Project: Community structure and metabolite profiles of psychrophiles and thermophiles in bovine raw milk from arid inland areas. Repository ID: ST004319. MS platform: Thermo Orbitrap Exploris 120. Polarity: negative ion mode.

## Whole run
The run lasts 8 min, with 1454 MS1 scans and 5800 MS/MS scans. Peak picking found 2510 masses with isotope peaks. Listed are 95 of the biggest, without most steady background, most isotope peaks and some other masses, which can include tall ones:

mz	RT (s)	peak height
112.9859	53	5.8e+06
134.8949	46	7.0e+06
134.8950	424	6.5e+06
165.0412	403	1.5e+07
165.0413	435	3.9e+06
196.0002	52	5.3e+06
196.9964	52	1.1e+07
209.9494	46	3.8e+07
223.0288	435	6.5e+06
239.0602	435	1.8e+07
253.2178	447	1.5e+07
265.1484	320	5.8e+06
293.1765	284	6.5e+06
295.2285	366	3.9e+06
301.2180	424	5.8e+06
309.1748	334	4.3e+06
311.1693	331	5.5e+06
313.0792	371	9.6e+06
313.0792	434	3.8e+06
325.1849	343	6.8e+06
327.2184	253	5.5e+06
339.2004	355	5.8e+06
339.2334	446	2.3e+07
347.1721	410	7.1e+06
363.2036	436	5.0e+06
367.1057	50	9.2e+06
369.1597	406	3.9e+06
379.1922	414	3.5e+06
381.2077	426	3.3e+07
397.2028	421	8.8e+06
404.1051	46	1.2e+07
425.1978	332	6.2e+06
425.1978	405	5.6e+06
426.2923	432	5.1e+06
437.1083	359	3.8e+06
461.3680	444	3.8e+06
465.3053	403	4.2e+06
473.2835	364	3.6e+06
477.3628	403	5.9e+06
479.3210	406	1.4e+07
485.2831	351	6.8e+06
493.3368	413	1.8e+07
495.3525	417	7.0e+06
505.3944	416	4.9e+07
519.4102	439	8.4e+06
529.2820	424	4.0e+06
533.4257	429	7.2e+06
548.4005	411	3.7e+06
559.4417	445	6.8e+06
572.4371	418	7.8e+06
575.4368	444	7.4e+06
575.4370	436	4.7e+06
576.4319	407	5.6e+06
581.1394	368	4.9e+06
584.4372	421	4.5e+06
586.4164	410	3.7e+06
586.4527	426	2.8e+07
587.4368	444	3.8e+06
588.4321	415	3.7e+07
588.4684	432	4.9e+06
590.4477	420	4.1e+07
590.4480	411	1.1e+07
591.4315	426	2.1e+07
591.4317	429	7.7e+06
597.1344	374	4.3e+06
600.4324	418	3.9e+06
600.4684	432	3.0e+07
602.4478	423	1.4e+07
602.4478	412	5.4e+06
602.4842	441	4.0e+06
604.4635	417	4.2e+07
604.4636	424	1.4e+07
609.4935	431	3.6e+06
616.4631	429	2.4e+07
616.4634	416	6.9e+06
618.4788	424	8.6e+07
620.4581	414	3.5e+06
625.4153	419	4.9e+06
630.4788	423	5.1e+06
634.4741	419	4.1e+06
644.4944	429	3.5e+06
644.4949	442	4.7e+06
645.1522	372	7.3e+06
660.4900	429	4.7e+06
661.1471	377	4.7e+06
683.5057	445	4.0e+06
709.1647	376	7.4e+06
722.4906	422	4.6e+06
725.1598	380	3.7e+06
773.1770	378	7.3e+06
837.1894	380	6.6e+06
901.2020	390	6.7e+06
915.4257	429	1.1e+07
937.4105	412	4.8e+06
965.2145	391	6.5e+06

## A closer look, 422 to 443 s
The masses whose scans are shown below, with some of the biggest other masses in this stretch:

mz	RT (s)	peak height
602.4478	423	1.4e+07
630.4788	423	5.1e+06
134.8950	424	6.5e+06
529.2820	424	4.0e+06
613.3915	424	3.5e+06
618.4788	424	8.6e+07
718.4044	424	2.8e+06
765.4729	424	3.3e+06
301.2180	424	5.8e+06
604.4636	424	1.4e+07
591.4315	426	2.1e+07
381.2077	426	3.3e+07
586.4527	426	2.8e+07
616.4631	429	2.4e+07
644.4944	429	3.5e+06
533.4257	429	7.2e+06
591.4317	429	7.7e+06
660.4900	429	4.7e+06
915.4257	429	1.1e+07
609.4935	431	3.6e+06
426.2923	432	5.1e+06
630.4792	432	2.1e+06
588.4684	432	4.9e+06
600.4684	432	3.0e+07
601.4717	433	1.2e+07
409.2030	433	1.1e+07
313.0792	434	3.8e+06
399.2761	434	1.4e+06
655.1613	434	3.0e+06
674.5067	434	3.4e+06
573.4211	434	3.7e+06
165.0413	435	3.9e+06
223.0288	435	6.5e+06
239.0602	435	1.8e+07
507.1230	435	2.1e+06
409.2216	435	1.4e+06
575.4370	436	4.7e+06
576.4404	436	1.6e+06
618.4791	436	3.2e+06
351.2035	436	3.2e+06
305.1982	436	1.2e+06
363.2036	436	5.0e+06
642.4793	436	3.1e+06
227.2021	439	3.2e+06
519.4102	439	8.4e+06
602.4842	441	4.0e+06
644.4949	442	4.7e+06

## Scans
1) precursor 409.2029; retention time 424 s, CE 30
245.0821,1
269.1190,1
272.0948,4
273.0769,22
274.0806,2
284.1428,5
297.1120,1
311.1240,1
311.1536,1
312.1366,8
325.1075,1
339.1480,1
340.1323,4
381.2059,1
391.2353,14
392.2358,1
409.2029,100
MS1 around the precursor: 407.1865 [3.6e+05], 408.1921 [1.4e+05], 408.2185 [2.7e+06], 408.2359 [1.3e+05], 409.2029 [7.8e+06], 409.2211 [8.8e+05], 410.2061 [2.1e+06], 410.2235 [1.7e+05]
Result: C25H29O5-; most likely C25H30O5 as [M-H]-. No structure assigned.
Structure candidates for C25H30O5 [M-H]-, most likely first: CC(C)=CCC1C(C)=CCC2(C)C(=O)c3c(c(C=O)c(O)c(O)c3C(C)C)C(=O)C12: 0.14; Heliocide H4, CC(C)=CCC1C(C)=CCC2C(=O)c3c(C=O)c(O)c(O)c(C(C)C)c3C(=O)C21C: 0.09; CC(C)=CCCC1=CCC2(C)C(=O)c3c(c(C=O)c(O)c(O)c3C(C)C)C(=O)C2C1: 0.09; CC(C)=CCCC1=CCC2C(=O)c3c(C=O)c(O)c(O)c(C(C)C)c3C(=O)C2(C)C1: 0.09; not listed: 0.59
Peaks: 409.2029 = precursor; 340.1323 = C20H20O5-•; 312.1366 = C19H20O4-•; 284.1428 = C18H20O3-•; 273.0769 = C15H13O5-; 269.1190 = C17H17O3-

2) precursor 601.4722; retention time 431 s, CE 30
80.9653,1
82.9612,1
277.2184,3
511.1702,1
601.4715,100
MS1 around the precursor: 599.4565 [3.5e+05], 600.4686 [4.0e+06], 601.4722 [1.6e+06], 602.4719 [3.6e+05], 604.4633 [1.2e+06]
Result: C34H66NO5S-; most likely C34H67NO5S as [M-H]-. No structure assigned. What was isolated is the M+1 isotope of that ion.

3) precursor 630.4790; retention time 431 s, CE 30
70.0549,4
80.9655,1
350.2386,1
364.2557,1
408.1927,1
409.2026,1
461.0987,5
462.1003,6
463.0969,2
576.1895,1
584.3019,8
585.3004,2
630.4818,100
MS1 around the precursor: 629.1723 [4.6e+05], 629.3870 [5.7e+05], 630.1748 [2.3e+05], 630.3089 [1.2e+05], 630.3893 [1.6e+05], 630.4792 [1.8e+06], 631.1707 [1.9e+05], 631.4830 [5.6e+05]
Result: Ion formula probably C35H68NO6S-.

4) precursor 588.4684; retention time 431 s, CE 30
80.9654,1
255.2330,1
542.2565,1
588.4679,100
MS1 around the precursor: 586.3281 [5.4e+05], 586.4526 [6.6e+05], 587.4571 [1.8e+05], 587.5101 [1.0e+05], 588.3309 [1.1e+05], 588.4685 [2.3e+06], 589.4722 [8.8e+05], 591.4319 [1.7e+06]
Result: Ion formula probably C33H66NO5S-.
Peaks: 588.4679 = precursor; 255.2330 = C16H31O2-; 80.9654 = HO3S-

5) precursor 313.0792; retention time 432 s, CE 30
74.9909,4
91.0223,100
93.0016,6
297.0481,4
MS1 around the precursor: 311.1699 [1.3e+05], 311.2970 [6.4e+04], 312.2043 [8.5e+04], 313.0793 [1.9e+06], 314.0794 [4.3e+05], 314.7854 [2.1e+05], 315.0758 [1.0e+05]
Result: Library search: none. Formula candidates: C11H21O6S2-, score 0.86; C14H18ClN2O2S-, score 0.13. The first would be C11H22O6S2 as [M-H]-. Assuming C11H21O6S2-: peaks explained: 93.0016 C2H5O2S-, 91.0223 C3H7OS-.

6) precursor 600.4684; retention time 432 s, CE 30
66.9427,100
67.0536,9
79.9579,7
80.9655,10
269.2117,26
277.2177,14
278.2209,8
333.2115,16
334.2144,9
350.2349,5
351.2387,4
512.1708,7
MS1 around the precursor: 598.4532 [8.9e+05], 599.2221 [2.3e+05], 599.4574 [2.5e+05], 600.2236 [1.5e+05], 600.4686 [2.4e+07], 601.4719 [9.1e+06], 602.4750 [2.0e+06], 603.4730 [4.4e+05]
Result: C34H66NO5S-; most likely C34H67NO5S as [M-H]-. No structure assigned. Some main peaks are unassigned, so the spectrum may be mixed.

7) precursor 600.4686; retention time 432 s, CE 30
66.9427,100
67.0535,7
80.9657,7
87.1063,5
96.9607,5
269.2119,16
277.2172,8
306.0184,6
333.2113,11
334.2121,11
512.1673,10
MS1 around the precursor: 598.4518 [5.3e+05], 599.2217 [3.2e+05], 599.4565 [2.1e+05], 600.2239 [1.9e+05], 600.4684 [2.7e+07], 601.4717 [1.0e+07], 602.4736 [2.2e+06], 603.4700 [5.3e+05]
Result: C34H66NO5S-; most likely C34H67NO5S as [M-H]-. No structure assigned. Some main peaks are unassigned, so the spectrum may be mixed.

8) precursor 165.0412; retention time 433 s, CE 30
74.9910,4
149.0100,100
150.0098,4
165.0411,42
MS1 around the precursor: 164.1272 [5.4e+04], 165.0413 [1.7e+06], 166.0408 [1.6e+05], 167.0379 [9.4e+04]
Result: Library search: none. Formula candidates: C6H13OS2-, score 0.44.

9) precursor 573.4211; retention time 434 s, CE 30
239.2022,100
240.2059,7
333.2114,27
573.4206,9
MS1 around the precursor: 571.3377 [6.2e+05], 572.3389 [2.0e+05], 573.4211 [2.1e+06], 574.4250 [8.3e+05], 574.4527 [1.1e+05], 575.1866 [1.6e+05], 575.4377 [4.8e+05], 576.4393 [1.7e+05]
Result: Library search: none. Formula candidates: C34H58N2O3P-, score 0.73; C32H61O6S-, score 0.26. The first would be C34H59N2O3P as [M-H]-.

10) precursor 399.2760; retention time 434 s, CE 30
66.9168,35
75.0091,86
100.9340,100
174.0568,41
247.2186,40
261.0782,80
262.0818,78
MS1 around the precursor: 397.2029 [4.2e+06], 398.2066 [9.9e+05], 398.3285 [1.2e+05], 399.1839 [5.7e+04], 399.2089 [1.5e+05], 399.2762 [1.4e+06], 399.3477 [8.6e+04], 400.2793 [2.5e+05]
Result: Ion formula probably C22H39O6-.

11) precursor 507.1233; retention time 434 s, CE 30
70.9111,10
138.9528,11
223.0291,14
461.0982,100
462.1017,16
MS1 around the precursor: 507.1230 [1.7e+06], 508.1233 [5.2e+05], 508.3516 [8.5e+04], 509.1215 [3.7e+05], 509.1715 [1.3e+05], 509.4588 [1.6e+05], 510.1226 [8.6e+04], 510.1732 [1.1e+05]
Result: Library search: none. Formula candidates: C27H19ClF3N4O-, score 0.17.

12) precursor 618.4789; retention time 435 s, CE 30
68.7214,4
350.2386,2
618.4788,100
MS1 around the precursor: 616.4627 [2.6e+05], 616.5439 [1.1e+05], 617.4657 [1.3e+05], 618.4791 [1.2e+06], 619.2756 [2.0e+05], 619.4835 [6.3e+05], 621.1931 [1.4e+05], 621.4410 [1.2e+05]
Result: Ion formula C34H68NO6S-; adduct and structure open. This scan alone may not settle the call.

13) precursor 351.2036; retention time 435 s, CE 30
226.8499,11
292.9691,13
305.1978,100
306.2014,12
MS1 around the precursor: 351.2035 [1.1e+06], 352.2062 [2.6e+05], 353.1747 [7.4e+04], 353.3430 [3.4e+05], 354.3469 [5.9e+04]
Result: Ion formula C16H31O8-; adduct and structure open.
Peaks: 305.1978 = C15H29O6- loss of CH2O2

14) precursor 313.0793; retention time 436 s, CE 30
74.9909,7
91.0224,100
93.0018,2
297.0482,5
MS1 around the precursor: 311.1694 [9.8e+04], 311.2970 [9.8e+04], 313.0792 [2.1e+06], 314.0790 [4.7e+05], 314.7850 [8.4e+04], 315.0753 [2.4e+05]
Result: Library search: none. Formula candidates: C11H21O6S2-, score 0.89; C14H18ClN2O2S-, score 0.10. The first would be C11H22O6S2 as [M-H]-. Assuming C11H21O6S2-: assigned ions: 297.0482 C10H17O6S2-, 91.0224 C3H7OS-, 74.9909 C2H3OS-.

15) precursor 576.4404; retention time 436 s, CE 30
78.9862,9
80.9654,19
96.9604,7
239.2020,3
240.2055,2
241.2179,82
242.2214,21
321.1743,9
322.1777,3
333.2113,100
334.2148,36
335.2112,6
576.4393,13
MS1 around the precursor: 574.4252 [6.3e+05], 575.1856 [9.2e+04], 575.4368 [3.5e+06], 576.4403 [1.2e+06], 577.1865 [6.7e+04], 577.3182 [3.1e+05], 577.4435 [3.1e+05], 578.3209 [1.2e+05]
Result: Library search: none. Formula candidates: C33H58N3O5-, score 0.09.

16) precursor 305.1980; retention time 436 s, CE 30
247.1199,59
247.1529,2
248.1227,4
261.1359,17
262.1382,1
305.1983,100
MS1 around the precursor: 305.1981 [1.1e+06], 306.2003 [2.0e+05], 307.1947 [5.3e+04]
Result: Comes out with scan 13, which has this ion among its fragments, so it may be a piece broken off in the ion source. From this scan alone: C15H29O6-; most likely C15H30O6 as [M-H]-. No structure assigned. This ion alone may not settle the call.
Peaks: 305.1983 = precursor; 261.1359 = C12H21O6- loss of C3H8; 247.1199 = C11H19O6- loss of C4H10

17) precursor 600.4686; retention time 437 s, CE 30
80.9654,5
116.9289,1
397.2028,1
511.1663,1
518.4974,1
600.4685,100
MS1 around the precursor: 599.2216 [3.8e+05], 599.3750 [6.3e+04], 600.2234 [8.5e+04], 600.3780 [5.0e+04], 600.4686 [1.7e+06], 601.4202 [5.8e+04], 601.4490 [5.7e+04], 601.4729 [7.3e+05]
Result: Ion formula C34H66NO5S-; adduct and structure open. This scan alone may not settle the call.
Peaks: 600.4685 = precursor; 518.4974 = C34H64NO2- loss of H2O3S; 80.9654 = HO3S-

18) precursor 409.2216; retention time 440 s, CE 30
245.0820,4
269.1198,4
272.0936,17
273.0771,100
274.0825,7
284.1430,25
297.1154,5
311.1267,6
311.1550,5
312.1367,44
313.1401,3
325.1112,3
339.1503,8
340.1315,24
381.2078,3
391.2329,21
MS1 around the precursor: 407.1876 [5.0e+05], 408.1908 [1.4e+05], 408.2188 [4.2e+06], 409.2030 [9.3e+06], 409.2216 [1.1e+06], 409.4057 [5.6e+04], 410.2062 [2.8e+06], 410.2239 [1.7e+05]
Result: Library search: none. Formula: undetermined. The spectrum may be mixed.

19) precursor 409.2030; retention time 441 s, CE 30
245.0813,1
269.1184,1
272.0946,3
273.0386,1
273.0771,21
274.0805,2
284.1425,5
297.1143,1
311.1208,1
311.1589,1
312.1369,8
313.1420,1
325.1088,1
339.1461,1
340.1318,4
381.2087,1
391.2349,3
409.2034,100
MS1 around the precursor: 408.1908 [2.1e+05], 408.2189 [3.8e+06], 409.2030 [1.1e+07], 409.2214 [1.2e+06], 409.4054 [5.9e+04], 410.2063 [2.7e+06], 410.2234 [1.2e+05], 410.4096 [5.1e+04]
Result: C25H29O5-; most likely C25H30O5 as [M-H]-. No structure assigned.
Structure candidates for C25H30O5 [M-H]-, most likely first: CC(C)=CCC1C(C)=CCC2(C)C(=O)c3c(c(C=O)c(O)c(O)c3C(C)C)C(=O)C12: 0.14; Heliocide H4, CC(C)=CCC1C(C)=CCC2C(=O)c3c(C=O)c(O)c(O)c(C(C)C)c3C(=O)C21C: 0.09; CC(C)=CCCC1=CCC2(C)C(=O)c3c(c(C=O)c(O)c(O)c3C(C)C)C(=O)C2C1: 0.09; CC(C)=CCCC1=CCC2C(=O)c3c(C=O)c(O)c(O)c(C(C)C)c3C(=O)C2(C)C1: 0.09; not listed: 0.59
Peaks: 409.2034 = precursor; 340.1318 = C20H20O5-•; 325.1088 = C19H17O5- loss of C6H12; 312.1369 = C19H20O4-•; 297.1143 = C18H17O4-; 284.1425 = C18H20O3-•; 273.0771 = C15H13O5-; 269.1184 = C17H17O3-

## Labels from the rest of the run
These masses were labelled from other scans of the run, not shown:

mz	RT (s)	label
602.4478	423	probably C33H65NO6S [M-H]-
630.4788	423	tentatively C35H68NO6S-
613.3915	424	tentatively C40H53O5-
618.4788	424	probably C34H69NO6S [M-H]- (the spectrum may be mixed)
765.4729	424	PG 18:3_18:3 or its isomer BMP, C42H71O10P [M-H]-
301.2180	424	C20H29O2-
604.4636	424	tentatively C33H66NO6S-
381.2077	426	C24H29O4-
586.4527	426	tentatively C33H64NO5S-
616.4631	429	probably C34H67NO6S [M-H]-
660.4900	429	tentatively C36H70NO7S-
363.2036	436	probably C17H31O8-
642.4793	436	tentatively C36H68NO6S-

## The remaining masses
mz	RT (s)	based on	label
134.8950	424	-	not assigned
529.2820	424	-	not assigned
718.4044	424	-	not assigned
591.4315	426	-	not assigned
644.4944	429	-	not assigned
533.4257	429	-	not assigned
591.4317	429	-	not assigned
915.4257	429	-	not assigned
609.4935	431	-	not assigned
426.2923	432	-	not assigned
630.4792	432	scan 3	tentatively C35H68NO6S-
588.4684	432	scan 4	tentatively C33H66NO5S-
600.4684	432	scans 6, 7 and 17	probably C34H67NO5S [M-H]- (the spectrum may be mixed)
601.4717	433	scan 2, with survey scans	probably an isotope peak of 600.4684
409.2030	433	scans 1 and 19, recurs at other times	probably C25H30O5 [M-H]- (perhaps background, or a peak's tail)
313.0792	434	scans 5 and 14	not assigned
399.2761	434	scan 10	tentatively C22H39O6-
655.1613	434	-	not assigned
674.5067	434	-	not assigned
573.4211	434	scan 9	not assigned
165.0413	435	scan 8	not assigned
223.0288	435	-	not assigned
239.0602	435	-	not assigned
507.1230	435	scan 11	not assigned
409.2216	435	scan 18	not assigned
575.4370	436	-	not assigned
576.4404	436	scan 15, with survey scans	probably an isotope peak of 575.4370
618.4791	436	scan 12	probably C34H68NO6S-
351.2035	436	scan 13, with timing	probably [M+HCOO]- of the molecule that gives 305.1982 (C15H30O6)
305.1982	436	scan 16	probably C15H30O6 [M-H]-
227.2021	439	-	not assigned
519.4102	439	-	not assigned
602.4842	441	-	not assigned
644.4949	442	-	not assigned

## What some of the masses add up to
- At 436 s, 2 masses probably come from one molecule, C15H30O6: 305.1982 [M-H]- and 351.2035 [M+HCOO]-.